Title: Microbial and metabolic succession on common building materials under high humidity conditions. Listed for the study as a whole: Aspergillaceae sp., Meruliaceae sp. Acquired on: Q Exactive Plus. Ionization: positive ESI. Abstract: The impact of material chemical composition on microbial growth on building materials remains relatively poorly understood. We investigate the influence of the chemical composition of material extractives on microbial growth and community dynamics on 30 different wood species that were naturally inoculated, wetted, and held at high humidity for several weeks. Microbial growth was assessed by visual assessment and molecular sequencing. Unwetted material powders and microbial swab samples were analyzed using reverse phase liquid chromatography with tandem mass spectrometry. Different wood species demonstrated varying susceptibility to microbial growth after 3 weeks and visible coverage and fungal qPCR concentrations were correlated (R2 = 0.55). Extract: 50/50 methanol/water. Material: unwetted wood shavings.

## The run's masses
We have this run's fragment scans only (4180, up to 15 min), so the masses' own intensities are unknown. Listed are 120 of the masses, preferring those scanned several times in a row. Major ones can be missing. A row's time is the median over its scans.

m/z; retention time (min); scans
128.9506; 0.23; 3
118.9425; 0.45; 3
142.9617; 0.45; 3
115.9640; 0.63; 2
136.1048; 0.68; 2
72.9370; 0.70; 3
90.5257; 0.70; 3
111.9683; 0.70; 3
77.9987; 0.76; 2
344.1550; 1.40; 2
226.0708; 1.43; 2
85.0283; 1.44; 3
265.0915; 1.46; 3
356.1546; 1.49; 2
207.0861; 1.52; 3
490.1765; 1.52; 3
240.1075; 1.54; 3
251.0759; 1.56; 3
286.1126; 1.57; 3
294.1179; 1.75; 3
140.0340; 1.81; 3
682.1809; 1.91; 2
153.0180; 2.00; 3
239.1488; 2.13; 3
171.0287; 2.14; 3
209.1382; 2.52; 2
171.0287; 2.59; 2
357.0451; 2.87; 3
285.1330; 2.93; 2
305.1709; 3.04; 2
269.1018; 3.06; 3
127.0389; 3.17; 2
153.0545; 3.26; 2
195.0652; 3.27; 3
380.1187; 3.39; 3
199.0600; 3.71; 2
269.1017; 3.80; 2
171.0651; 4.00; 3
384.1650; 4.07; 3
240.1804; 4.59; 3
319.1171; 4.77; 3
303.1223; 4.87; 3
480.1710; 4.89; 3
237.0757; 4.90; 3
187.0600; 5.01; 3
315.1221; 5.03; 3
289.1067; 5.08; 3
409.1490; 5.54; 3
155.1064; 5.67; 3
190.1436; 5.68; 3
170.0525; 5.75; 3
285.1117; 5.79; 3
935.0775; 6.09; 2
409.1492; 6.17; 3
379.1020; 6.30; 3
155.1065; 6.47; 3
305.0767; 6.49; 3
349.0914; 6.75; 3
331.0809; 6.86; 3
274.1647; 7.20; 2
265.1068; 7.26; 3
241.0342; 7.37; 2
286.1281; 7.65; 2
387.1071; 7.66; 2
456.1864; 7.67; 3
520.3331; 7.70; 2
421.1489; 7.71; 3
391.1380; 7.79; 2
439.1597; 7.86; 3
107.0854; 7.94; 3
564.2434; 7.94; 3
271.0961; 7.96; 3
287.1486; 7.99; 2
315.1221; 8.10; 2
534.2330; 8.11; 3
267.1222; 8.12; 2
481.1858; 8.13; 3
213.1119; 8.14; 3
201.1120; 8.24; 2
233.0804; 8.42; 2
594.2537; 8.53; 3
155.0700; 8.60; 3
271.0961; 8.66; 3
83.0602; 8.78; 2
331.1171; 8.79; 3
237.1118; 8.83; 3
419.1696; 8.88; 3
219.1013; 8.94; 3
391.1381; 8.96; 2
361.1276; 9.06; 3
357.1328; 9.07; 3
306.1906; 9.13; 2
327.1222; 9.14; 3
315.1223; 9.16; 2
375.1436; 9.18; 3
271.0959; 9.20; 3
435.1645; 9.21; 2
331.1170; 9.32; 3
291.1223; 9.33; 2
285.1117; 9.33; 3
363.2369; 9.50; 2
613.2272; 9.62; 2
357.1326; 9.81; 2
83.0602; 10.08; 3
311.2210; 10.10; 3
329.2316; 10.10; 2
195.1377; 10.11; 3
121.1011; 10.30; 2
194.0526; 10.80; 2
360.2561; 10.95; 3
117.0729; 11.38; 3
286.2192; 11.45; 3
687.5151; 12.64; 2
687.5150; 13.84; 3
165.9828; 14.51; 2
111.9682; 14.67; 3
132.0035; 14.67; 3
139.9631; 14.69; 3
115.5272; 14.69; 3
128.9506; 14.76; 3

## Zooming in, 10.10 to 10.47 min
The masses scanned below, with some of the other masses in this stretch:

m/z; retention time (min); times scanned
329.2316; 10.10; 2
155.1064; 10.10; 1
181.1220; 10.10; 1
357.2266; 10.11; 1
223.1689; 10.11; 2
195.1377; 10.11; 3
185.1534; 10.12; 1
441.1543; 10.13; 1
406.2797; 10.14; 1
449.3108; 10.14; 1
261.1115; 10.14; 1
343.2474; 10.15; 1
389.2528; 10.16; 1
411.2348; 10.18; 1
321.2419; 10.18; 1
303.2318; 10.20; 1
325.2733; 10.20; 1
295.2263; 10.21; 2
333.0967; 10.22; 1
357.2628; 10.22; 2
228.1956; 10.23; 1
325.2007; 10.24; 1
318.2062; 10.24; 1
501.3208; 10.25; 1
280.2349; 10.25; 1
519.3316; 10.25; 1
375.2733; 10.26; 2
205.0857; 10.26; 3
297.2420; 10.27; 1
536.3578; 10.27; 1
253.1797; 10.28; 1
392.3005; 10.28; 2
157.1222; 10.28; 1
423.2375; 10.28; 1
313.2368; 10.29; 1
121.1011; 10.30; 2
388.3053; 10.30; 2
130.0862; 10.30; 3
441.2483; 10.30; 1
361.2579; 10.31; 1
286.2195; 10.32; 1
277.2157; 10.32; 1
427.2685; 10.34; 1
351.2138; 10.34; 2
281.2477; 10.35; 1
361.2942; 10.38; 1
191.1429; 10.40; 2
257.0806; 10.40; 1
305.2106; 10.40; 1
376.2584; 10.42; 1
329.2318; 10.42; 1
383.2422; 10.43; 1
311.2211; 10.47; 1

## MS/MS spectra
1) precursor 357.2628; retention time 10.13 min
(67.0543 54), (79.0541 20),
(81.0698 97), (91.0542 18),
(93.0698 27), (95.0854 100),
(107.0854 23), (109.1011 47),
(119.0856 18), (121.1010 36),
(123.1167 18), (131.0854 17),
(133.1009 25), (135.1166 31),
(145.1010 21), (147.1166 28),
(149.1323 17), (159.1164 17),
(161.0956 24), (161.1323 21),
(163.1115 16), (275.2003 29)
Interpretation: Ion C20H37O5+, likely [M+H]+ of C20H36O5; structure open.
Annotated peaks:
- 67.0543: C5H7+
- 79.0541: C6H7+
- 81.0698: C6H9+
- 91.0542: C7H7+
- 93.0698: C7H9+
- 95.0854: C7H11+
- 107.0854: C8H11+
- 109.1011: C8H13+
- 119.0856: C9H11+
- 121.1010: C9H13+
- 123.1167: C9H15+
- 131.0854: C10H11+
- 133.1009: C10H13+
- 135.1166: C10H15+
- 145.1010: C11H13+
- 147.1166: C11H15+
- 149.1323: C11H17+
- 159.1164: C12H15+
- 161.0956: C11H13O+
- 161.1323: C12H17+
- 163.1115: C11H15O+
- 275.2003: C18H27O2+

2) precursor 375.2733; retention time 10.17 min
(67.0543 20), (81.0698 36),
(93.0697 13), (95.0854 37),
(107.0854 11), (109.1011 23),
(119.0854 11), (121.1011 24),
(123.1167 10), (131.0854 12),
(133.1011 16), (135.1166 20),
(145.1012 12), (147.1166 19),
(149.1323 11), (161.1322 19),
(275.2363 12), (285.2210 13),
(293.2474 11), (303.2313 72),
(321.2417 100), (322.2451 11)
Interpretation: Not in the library, but it fragments like 13,14-dihydro Prostaglandin F1-alpha (CCCCCC(O)CCC1C(O)CC(O)C1CCCCCCC(=O)O) offset by +15.9949 = +O. 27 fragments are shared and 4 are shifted. Ion C20H39O6+, neutral C20H38O6. The scaffold is a hypothesis.
Annotated peaks:
- 67.0543: C5H7+
- 81.0698: C6H9+
- 93.0697: C7H9+
- 95.0854: C7H11+
- 107.0854: C8H11+
- 109.1011: C8H13+
- 119.0854: C9H11+
- 121.1011: C9H13+
- 123.1167: C9H15+
- 131.0854: C10H11+
- 133.1011: C10H13+
- 135.1166: C10H15+
- 145.1012: C11H13+
- 147.1166: C11H15+
- 149.1323: C11H17+
- 161.1322: C12H17+
- 285.2210: C20H29O+
- 303.2313: C20H31O2+
- 321.2417: C20H33O3+ (3 H2O lost)

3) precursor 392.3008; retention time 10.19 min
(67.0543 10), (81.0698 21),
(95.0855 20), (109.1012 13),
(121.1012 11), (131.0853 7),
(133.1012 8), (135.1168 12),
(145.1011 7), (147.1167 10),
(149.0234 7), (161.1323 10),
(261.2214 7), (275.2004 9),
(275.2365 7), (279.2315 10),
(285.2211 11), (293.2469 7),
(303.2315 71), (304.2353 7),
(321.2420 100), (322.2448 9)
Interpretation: Best ion formula, uncertain: C20H42NO6+.
Annotated peaks:
- 67.0543: C5H7+
- 81.0698: C6H9+
- 95.0855: C7H11+
- 109.1012: C8H13+
- 121.1012: C9H13+
- 131.0853: C10H11+
- 133.1012: C10H13+
- 135.1168: C10H15+
- 145.1011: C11H13+
- 147.1167: C11H15+
- 161.1323: C12H17+
- 261.2214: C18H29O+
- 275.2004: C18H27O2+
- 275.2365: C19H31O+
- 279.2315: C18H31O2+
- 293.2469: C19H33O2+
- 303.2315: C20H31O2+
- 321.2420: C20H33O3+

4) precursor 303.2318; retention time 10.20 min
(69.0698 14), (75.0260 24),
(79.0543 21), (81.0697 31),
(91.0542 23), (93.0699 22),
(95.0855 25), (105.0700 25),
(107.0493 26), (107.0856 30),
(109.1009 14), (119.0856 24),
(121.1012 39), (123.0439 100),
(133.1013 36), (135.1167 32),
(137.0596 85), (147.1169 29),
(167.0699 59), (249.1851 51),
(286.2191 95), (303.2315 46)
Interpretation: Composition C20H31O2+; not identified further.
Annotated peaks:
- 69.0698: C5H9+
- 79.0543: C6H7+
- 81.0697: C6H9+
- 91.0542: C7H7+
- 93.0699: C7H9+
- 95.0855: C7H11+
- 105.0700: C8H9+
- 107.0493: C7H7O+
- 107.0856: C8H11+
- 109.1009: C8H13+
- 119.0856: C9H11+
- 121.1012: C9H13+
- 123.0439: C7H7O2+
- 133.1013: C10H13+
- 135.1167: C10H15+
- 137.0596: C8H9O2+
- 147.1169: C11H15+
- 249.1851: C16H25O2+ (C4H6 lost)
- 303.2315: C20H31O2+ precursor

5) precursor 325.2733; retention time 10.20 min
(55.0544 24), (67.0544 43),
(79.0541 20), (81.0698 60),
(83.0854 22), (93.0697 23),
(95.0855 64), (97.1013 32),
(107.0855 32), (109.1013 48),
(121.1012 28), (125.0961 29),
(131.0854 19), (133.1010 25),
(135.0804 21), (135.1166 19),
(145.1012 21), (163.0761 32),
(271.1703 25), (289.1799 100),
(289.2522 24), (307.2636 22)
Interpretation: Composition C20H37O3+; not identified further.
Annotated peaks:
- 55.0544: C4H7+
- 67.0544: C5H7+
- 79.0541: C6H7+
- 81.0698: C6H9+
- 83.0854: C6H11+
- 93.0697: C7H9+
- 95.0855: C7H11+
- 97.1013: C7H13+
- 107.0855: C8H11+
- 109.1013: C8H13+
- 121.1012: C9H13+
- 125.0961: C8H13O+
- 131.0854: C10H11+
- 133.1010: C10H13+
- 135.0804: C9H11O+
- 135.1166: C10H15+
- 145.1012: C11H13+
- 289.2522: C20H33O+ (2 H2O lost)
- 307.2636: C20H35O2+ (H2O lost)

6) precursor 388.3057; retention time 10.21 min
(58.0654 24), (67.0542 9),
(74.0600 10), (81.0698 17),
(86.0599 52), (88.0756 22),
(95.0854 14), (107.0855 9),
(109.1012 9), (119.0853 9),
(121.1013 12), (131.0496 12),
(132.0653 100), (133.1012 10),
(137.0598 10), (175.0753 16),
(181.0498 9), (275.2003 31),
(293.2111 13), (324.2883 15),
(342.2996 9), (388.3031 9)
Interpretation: Ion C21H42NO5+, likely [M+H]+ of C21H41NO5; structure open.
Annotated peaks:
- 58.0654: C3H8N+
- 67.0542: C5H7+
- 74.0600: C3H8NO+
- 81.0698: C6H9+
- 86.0599: C4H8NO+
- 88.0756: C4H10NO+
- 95.0854: C7H11+
- 107.0855: C8H11+
- 109.1012: C8H13+
- 119.0853: C9H11+
- 121.1013: C9H13+
- 131.0496: C9H7O+
- 132.0653: C5H10NO3+
- 133.1012: C10H13+
- 137.0598: C8H9O2+
- 175.0753: C11H11O2+
- 275.2003: C18H27O2+
- 293.2111: C18H29O3+
- 324.2883: C20H38NO2+ (CH2O2 + H2O lost)
- 342.2996: C20H40NO3+ (CH2O2 lost)
- 388.3031: C21H42NO5+ precursor

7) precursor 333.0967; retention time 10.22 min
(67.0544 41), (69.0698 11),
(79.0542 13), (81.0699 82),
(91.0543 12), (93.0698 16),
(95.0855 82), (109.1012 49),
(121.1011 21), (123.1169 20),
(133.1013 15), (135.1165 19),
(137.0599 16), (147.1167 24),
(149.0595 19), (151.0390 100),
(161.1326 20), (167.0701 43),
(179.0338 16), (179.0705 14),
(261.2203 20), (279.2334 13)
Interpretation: Ion C17H17O7+, likely [M+H]+ of C17H16O7; structure open. This scan alone may not settle the call.
Annotated peaks:
- 67.0544: C5H7+
- 69.0698: C5H9+
- 79.0542: C6H7+
- 81.0699: C6H9+
- 91.0543: C7H7+
- 93.0698: C7H9+
- 95.0855: C7H11+
- 121.1011: C9H13+
- 133.1013: C10H13+
- 137.0599: C8H9O2+
- 149.0595: C9H9O2+
- 151.0390: C8H7O3+
- 167.0701: C9H11O3+
- 179.0338: C9H7O4+
- 179.0705: C10H11O3+

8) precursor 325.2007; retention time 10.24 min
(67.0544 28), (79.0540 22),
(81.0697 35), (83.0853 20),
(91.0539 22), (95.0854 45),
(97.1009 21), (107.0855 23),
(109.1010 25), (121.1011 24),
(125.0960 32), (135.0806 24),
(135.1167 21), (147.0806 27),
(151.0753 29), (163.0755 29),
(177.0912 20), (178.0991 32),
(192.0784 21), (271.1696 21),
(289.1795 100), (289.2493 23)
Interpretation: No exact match. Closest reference: FA 18:2;O3 ([M+H-H2O]+ 311.2217), shifted by +13.9793 (+O -H2). (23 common, 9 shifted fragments) Ion formula C18H29O5+. The link is tentative.
Annotated peaks:
- 67.0544: C5H7+
- 79.0540: C6H7+
- 81.0697: C6H9+
- 83.0853: C6H11+
- 91.0539: C7H7+
- 95.0854: C7H11+
- 97.1009: C7H13+
- 107.0855: C8H11+
- 109.1010: C8H13+
- 121.1011: C9H13+
- 125.0960: C8H13O+
- 135.0806: C9H11O+
- 135.1167: C10H15+
- 147.0806: C10H11O+
- 151.0753: C9H11O2+
- 163.0755: C10H11O2+
- 177.0912: C11H13O2+
- 271.1696: C18H23O2+ (3 H2O lost)
- 289.1795: C18H25O3+ (2 H2O lost)

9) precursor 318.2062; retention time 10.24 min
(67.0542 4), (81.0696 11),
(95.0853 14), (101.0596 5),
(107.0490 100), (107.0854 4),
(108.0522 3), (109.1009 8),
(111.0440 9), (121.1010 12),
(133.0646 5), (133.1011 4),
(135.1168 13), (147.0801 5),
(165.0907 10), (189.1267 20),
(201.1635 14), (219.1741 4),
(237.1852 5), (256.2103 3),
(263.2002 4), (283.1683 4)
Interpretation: Composition C19H28NO3+; not identified further.
Annotated peaks:
- 81.0696: C6H9+
- 95.0853: C7H11+
- 101.0596: C5H9O2+
- 107.0490: C7H7O+
- 109.1009: C8H13+
- 111.0440: C6H7O2+
- 121.1010: C9H13+
- 133.0646: C9H9O+
- 135.1168: C10H15+
- 147.0801: C10H11O+
- 165.0907: C10H13O2+
- 189.1267: C13H17O+
- 201.1635: C15H21+
- 219.1741: C15H23O+ (C4H5NO2 lost)
- 237.1852: C15H25O2+ (C4H3NO lost)
- 283.1683: C19H23O2+ (H2O + NH3 lost)

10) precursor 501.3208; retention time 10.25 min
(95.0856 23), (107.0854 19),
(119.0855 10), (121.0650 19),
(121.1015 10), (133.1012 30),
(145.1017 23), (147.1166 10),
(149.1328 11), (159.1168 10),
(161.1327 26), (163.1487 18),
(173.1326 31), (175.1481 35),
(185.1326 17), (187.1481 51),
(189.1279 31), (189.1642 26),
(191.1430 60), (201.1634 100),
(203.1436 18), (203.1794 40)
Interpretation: Composition C30H45O6+; not identified further.
Annotated peaks:
- 95.0856: C7H11+
- 107.0854: C8H11+
- 119.0855: C9H11+
- 121.0650: C8H9O+
- 121.1015: C9H13+
- 133.1012: C10H13+
- 145.1017: C11H13+
- 147.1166: C11H15+
- 149.1328: C11H17+
- 159.1168: C12H15+
- 161.1327: C12H17+
- 163.1487: C12H19+
- 173.1326: C13H17+
- 175.1481: C13H19+
- 185.1326: C14H17+
- 187.1481: C14H19+
- 189.1279: C13H17O+
- 189.1642: C14H21+
- 191.1430: C13H19O+
- 201.1634: C15H21+
- 203.1436: C14H19O+
- 203.1794: C15H23+

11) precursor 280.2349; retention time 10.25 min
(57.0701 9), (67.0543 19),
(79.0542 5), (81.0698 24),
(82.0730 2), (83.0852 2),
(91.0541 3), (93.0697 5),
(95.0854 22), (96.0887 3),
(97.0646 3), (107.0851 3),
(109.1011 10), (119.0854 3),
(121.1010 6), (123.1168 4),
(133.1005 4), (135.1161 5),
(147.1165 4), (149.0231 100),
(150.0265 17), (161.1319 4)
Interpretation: Best ion formula, uncertain: C18H31O2+. What was isolated is the M+1 isotope of that ion.

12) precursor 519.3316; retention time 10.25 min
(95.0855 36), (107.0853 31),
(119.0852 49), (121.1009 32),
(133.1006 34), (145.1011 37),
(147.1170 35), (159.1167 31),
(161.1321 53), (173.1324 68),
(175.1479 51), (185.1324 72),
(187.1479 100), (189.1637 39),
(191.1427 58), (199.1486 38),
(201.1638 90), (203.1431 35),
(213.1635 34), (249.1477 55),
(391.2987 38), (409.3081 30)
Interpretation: [M+H]+ of C30H46O7; a weak lead is CC1(C)CCC2(C(=O)O)CCC3(C)C(=CCC4C5(C)CC(O)C(O)C(C)(C(=O)O)C5CCC43C)C2C1O or something close to it. Likely class: Prenol lipids.
Annotated peaks:
- 95.0855: C7H11+
- 107.0853: C8H11+
- 119.0852: C9H11+
- 121.1009: C9H13+
- 133.1006: C10H13+
- 145.1011: C11H13+
- 147.1170: C11H15+
- 159.1167: C12H15+
- 161.1321: C12H17+
- 173.1324: C13H17+
- 175.1479: C13H19+
- 185.1324: C14H17+
- 187.1479: C14H19+
- 189.1637: C14H21+
- 191.1427: C13H19O+
- 199.1486: C15H19+
- 201.1638: C15H21+
- 203.1431: C14H19O+
- 213.1635: C16H21+
- 249.1477: C15H21O3+
- 391.2987: C28H39O+
- 409.3081: C28H41O2+

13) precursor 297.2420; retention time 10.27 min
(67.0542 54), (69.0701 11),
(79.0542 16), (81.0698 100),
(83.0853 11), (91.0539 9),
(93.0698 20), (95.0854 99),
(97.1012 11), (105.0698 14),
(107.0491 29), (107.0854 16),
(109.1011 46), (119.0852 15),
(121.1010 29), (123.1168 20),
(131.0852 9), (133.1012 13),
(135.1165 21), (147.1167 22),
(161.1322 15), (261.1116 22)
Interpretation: Composition C18H33O3+; not identified further.
Annotated peaks:
- 67.0542: C5H7+
- 69.0701: C5H9+
- 79.0542: C6H7+
- 81.0698: C6H9+
- 83.0853: C6H11+
- 91.0539: C7H7+
- 93.0698: C7H9+
- 95.0854: C7H11+
- 97.1012: C7H13+
- 105.0698: C8H9+
- 107.0491: C7H7O+
- 107.0854: C8H11+
- 109.1011: C8H13+
- 119.0852: C9H11+
- 121.1010: C9H13+
- 123.1168: C9H15+
- 131.0852: C10H11+
- 133.1012: C10H13+
- 135.1165: C10H15+
- 147.1167: C11H15+
- 161.1322: C12H17+

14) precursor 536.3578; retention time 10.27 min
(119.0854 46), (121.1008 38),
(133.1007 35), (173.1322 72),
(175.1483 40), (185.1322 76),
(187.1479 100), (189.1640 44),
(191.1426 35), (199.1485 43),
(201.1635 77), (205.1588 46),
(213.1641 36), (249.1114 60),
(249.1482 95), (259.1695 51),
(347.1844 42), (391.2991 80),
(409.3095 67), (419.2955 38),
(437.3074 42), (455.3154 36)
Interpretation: Appears at about the same time as scan 12, and together they fit one molecule, C30H46O7, as [M+H]+ there and [M+NH4]+ here. Likely CC1(C)CCC2(C(=O)O)CCC3(C)C(=CCC4C5(C)CC(O)C(O)C(C)(C(=O)O)C5CCC43C)C2C1O or a close isomer (C30H46O7, [M+NH4]+). Likely class: Prenol lipids.
Annotated peaks:
- 119.0854: C9H11+
- 121.1008: C9H13+
- 133.1007: C10H13+
- 173.1322: C13H17+
- 175.1483: C13H19+
- 185.1322: C14H17+
- 187.1479: C14H19+
- 189.1640: C14H21+
- 191.1426: C13H19O+
- 199.1485: C15H19+
- 201.1635: C15H21+
- 205.1588: C14H21O+
- 213.1641: C16H21+
- 249.1114: C14H17O4+
- 249.1482: C15H21O3+
- 259.1695: C17H23O2+
- 347.1844: C20H27O5+
- 391.2991: C28H39O+
- 409.3095: C28H41O2+
- 419.2955: C29H39O2+
- 455.3154: C29H43O4+

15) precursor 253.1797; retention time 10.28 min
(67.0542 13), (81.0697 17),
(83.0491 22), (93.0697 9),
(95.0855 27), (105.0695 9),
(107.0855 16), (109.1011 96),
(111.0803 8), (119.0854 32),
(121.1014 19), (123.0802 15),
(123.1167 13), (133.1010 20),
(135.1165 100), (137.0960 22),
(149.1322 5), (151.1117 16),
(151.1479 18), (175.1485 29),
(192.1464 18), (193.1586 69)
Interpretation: Ion C15H25O3+, likely [M+H]+ of C15H24O3; structure open.
Annotated peaks:
- 67.0542: C5H7+
- 81.0697: C6H9+
- 83.0491: C5H7O+
- 93.0697: C7H9+
- 95.0855: C7H11+
- 105.0695: C8H9+
- 107.0855: C8H11+
- 109.1011: C8H13+
- 111.0803: C7H11O+
- 119.0854: C9H11+
- 121.1014: C9H13+
- 123.0802: C8H11O+
- 123.1167: C9H15+
- 133.1010: C10H13+
- 135.1165: C10H15+
- 137.0960: C9H13O+
- 149.1322: C11H17+
- 151.1117: C10H15O+
- 151.1479: C11H19+
- 175.1485: C13H19+ (C2H6O3 lost)
- 193.1586: C13H21O+ (C2H4O2 lost)

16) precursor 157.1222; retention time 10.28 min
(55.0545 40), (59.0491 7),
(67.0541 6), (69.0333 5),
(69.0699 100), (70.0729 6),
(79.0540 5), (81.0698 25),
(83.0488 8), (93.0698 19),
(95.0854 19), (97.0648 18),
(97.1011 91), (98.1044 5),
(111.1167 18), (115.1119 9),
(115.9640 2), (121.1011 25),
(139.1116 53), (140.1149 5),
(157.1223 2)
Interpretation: Ion C9H17O2+, likely [M+H]+ of C9H16O2; structure open. Likely class: Lactones.
Candidates for C9H16O2 [M+H]+, with the chance of each:
- Delta-nonalactone, CCCCC1CCCC(=O)O1 (0.05)
- 5-butan-2-yl-3-methyloxolan-2-one, CCC(C)C1CC(C)C(=O)O1 (0.04)
- 3-methyl-6-propyloxan-2-one, CCCC1CCC(C)C(=O)O1 (0.04)
- 7-ethyl-3-methyloxepan-2-one, CCC1CCCC(C)C(=O)O1 (0.04)
- something else (0.83)
Annotated peaks:
- 55.0545: C4H7+
- 59.0491: C3H7O+ (C6H10O lost)
- 67.0541: C5H7+ (C4H10O2 lost)
- 69.0333: C4H5O+ (C5H12O lost)
- 69.0699: C5H9+ (C4H8O2 lost)
- 79.0540: C6H7+
- 81.0698: C6H9+ (C3H8O2 lost)
- 83.0488: C5H7O+ (C4H10O lost)
- 93.0698: C7H9+
- 95.0854: C7H11+ (C2H6O2 lost)
- 97.0648: C6H9O+ (C3H8O lost)
- 97.1011: C7H13+ (C2H4O2 lost)
- 111.1167: C8H15+ (CH2O2 lost)
- 115.1119: C7H15O+ (C2H2O lost)
- 121.1011: C9H13+ (2 H2O lost)
- 139.1116: C9H15O+ (H2O lost)
- 157.1223: C9H17O2+ precursor

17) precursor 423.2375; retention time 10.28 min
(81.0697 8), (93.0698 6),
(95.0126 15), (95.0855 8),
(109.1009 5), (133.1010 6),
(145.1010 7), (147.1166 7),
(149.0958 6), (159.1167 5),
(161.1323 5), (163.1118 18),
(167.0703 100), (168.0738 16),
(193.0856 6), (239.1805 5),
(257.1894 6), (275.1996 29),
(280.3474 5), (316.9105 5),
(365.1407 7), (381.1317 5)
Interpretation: Best ion formula, uncertain: C23H35O7+.
Annotated peaks:
- 81.0697: C6H9+
- 93.0698: C7H9+
- 95.0126: C5H3O2+
- 95.0855: C7H11+
- 109.1009: C8H13+
- 133.1010: C10H13+
- 145.1010: C11H13+
- 147.1166: C11H15+
- 149.0958: C10H13O+
- 159.1167: C12H15+
- 161.1323: C12H17+
- 163.1118: C11H15O+
- 167.0703: C9H11O3+
- 193.0856: C11H13O3+
- 257.1894: C18H25O+
- 275.1996: C18H27O2+

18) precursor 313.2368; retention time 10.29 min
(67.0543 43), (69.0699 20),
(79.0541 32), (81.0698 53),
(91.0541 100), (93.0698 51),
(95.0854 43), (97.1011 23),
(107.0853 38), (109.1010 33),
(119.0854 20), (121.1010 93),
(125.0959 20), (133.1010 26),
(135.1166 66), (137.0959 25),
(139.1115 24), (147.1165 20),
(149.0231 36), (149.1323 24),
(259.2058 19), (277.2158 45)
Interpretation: Comes out with scan 16, and the two masses fit one molecule, C9H16O2, as [M+H]+ there and [2M+H]+ here. The ion is then C18H33O4+.
Annotated peaks:
- 67.0543: C5H7+
- 69.0699: C5H9+
- 79.0541: C6H7+
- 81.0698: C6H9+
- 91.0541: C7H7+
- 93.0698: C7H9+
- 95.0854: C7H11+
- 97.1011: C7H13+
- 107.0853: C8H11+
- 109.1010: C8H13+
- 119.0854: C9H11+
- 121.1010: C9H13+
- 125.0959: C8H13O+
- 133.1010: C10H13+
- 135.1166: C10H15+
- 137.0959: C9H13O+
- 139.1115: C9H15O+
- 147.1165: C11H15+
- 149.1323: C11H17+
- 259.2058: C18H27O+ (3 H2O lost)
- 277.2158: C18H29O2+ (2 H2O lost)

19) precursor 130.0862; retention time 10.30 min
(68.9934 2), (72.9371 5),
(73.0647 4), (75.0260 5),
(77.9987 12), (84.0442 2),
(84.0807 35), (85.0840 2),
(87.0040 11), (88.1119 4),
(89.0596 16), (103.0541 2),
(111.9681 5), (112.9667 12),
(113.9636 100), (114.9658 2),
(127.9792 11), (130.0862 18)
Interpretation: Ion C6H12NO2+, likely [M+H]+ of C6H11NO2; structure open. Some main peaks are unassigned, so the spectrum may be mixed.

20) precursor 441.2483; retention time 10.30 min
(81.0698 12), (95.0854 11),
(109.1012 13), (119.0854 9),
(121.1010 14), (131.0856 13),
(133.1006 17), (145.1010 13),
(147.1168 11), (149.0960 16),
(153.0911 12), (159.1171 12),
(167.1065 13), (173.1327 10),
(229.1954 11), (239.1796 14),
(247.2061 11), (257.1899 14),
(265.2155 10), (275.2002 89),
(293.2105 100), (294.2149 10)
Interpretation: Formula candidates: C23H37O8+, score 0.83. Under C23H37O8+: assigned ions: 293.2105 C18H29O3+, 275.2002 C18H27O2+, 265.2155 C17H29O2+, 257.1899 C18H25O+, 247.2061 C17H27O+, 239.1796 C18H23+, 229.1954 C17H25+, 173.1327 C13H17+, 167.1065 C10H15O2+, 159.1171 C12H15+, 153.0911 C9H13O2+, 149.0960 C10H13O+, 147.1168 C11H15+, 145.1010 C11H13+, 133.1006 C10H13+, 131.0856 C10H11+, 121.1010 C9H13+, 119.0854 C9H11+, 109.1012 C8H13+, 95.0854 C7H11+, 81.0698 C6H9+.

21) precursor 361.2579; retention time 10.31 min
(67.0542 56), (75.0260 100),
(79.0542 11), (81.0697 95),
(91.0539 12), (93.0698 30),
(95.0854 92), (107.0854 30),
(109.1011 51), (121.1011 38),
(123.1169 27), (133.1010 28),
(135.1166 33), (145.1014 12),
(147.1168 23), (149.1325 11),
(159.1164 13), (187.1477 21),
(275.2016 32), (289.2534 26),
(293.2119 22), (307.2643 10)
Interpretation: Ion C19H37O6+, likely [M+H]+ of C19H36O6; structure open.
Annotated peaks:
- 67.0542: C5H7+
- 79.0542: C6H7+
- 81.0697: C6H9+
- 91.0539: C7H7+
- 93.0698: C7H9+
- 95.0854: C7H11+
- 107.0854: C8H11+
- 109.1011: C8H13+
- 121.1011: C9H13+
- 123.1169: C9H15+
- 133.1010: C10H13+
- 135.1166: C10H15+
- 145.1014: C11H13+
- 147.1168: C11H15+
- 149.1325: C11H17+
- 159.1164: C12H15+
- 187.1477: C14H19+
- 275.2016: C18H27O2+
- 293.2119: C18H29O3+

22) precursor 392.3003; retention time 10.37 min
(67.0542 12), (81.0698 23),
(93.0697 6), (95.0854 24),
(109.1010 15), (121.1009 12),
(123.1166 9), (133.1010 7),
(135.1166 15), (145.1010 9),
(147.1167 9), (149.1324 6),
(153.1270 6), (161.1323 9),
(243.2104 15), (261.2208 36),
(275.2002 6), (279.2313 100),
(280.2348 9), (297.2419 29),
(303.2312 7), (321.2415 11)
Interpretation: Ion C20H42NO6+, likely [M+NH4]+ of C20H38O6; structure open.
Annotated peaks:
- 67.0542: C5H7+
- 81.0698: C6H9+
- 93.0697: C7H9+
- 95.0854: C7H11+
- 109.1010: C8H13+
- 121.1009: C9H13+
- 123.1166: C9H15+
- 133.1010: C10H13+
- 135.1166: C10H15+
- 145.1010: C11H13+
- 147.1167: C11H15+
- 149.1324: C11H17+
- 153.1270: C10H17O+
- 161.1323: C12H17+
- 243.2104: C18H27+
- 261.2208: C18H29O+
- 275.2002: C18H27O2+
- 279.2313: C18H31O2+
- 297.2419: C18H33O3+
- 303.2312: C20H31O2+
- 321.2415: C20H33O3+

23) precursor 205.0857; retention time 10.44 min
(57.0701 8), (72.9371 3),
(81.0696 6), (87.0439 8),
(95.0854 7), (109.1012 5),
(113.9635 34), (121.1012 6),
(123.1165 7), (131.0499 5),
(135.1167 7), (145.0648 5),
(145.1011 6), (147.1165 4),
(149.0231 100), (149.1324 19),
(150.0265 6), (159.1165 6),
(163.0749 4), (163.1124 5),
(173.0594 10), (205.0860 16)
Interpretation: Tentatively Monobutyl phthalate, CCCCOC(=O)c1ccccc1C(=O)O (C12H14O4, [M+H-H2O]+). Likely class: Benzene and substituted derivatives.
Candidates for C12H14O4 [M+H-H2O]+, with the chance of each:
- Monobutyl phthalate, CCCCOC(=O)c1ccccc1C(=O)O (0.53)
- something else (0.47)
Annotated peaks:
- 57.0701: C4H9+
- 81.0696: C6H9+
- 87.0439: C4H7O2+
- 121.1012: C9H13+ (C3O3 lost)
- 131.0499: C9H7O+ (C3H6O2 lost)
- 145.0648: C10H9O+ (C2H4O2 lost)
- 149.0231: C8H5O3+ (C4H8 lost)
- 163.0749: C10H11O2+ (C2H2O lost)
- 173.0594: C11H9O2+ (CH4O lost)
- 205.0860: C12H13O3+ precursor

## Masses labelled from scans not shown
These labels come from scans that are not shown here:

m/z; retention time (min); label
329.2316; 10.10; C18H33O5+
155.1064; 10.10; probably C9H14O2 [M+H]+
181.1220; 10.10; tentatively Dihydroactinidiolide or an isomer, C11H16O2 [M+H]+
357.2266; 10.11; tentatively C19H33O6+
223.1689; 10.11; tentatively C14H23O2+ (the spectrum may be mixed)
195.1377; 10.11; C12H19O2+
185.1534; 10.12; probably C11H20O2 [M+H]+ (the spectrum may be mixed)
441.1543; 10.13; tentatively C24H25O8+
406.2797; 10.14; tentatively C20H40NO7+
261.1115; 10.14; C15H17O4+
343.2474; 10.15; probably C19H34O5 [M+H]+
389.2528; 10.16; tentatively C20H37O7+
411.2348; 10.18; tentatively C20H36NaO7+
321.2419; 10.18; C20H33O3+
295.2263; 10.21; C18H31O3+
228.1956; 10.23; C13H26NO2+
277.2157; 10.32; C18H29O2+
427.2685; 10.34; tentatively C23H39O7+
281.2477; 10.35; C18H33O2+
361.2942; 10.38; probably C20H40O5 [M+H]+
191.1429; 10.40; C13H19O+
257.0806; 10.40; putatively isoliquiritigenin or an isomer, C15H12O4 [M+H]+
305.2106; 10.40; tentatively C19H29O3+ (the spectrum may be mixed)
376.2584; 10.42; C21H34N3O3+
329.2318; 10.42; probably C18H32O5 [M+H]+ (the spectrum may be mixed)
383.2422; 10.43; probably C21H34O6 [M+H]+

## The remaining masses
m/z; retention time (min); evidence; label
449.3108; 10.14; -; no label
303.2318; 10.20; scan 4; C20H31O2+
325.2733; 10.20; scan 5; C20H37O3+
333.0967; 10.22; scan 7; probably C17H16O7 [M+H]+
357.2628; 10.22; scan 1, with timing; probably [M+H-H2O]+ of the molecule that gives 392.3005 (C20H38O6)
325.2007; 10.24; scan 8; C18H29O5+
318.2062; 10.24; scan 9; C19H28NO3+
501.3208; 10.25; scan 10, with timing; probably [M+H-H2O]+ of the molecule that gives 536.3578 (C30H46O7)
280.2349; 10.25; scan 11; perhaps an isotope peak of C18H31O2+
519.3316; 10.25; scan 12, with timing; probably [M+H]+ of the molecule that gives 536.3578 (C30H46O7)
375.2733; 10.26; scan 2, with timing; probably [M+H]+ of the molecule that gives 392.3005 (C20H38O6)
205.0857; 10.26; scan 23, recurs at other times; tentatively Monobutyl phthalate, C12H14O4 [M+H-H2O]+, usually a lab contaminant (perhaps background, or a peak's tail)
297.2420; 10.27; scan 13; C18H33O3+
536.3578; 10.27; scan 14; likely CC1(C)CCC2(C(=O)O)CCC3(C)C(=CCC4C5(C)CC(O)C(O)C(C)(C(=O)O)C5CCC43C)C2C1O or an isomer, C30H46O7 [M+NH4]+
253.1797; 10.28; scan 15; probably C15H24O3 [M+H]+
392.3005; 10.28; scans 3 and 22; probably C20H38O6 [M+NH4]+
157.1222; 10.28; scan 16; probably C9H16O2 [M+H]+
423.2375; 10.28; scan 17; tentatively C23H35O7+
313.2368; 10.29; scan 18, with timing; probably [2M+H]+ of the molecule that gives 157.1222 (C9H16O2)
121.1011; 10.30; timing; probably [M+H-2H2O]+ of the molecule that gives 157.1222 (C9H16O2)
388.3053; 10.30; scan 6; probably C21H41NO5 [M+H]+
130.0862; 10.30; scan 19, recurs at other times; probably C6H11NO2 [M+H]+ (the spectrum may be mixed) (perhaps background, or a peak's tail)
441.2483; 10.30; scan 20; no label
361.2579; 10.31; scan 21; probably C19H36O6 [M+H]+
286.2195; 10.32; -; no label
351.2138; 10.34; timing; probably [M+Na]+ of the molecule that gives 329.2318 (C18H32O5)
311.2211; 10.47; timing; probably [M+H-H2O]+ of the molecule that gives 329.2318 (C18H32O5)

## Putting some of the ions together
- At 10.27 min, 3 masses probably come from one molecule, likely CC1(C)CCC2(C(=O)O)CCC3(C)C(=CCC4C5(C)CC(O)C(O)C(C)(C(=O)O)C5CCC43C)C2C1O or an isomer (C30H46O7): 536.3578 [M+NH4]+, 519.3316 [M+H]+ and 501.3208 [M+H-H2O]+.
- At 10.28 min, 3 masses probably come from one molecule, C20H38O6: 392.3005 [M+NH4]+, 375.2733 [M+H]+ and 357.2628 [M+H-H2O]+.
- At 10.28 min, 3 masses probably come from one molecule, C9H16O2: 157.1222 [M+H]+, 121.1011 [M+H-2H2O]+ and 313.2368 [2M+H]+.
- At 10.42 min, 3 masses probably come from one molecule, C18H32O5: 329.2318 [M+H]+, 351.2138 [M+Na]+ and 311.2211 [M+H-H2O]+.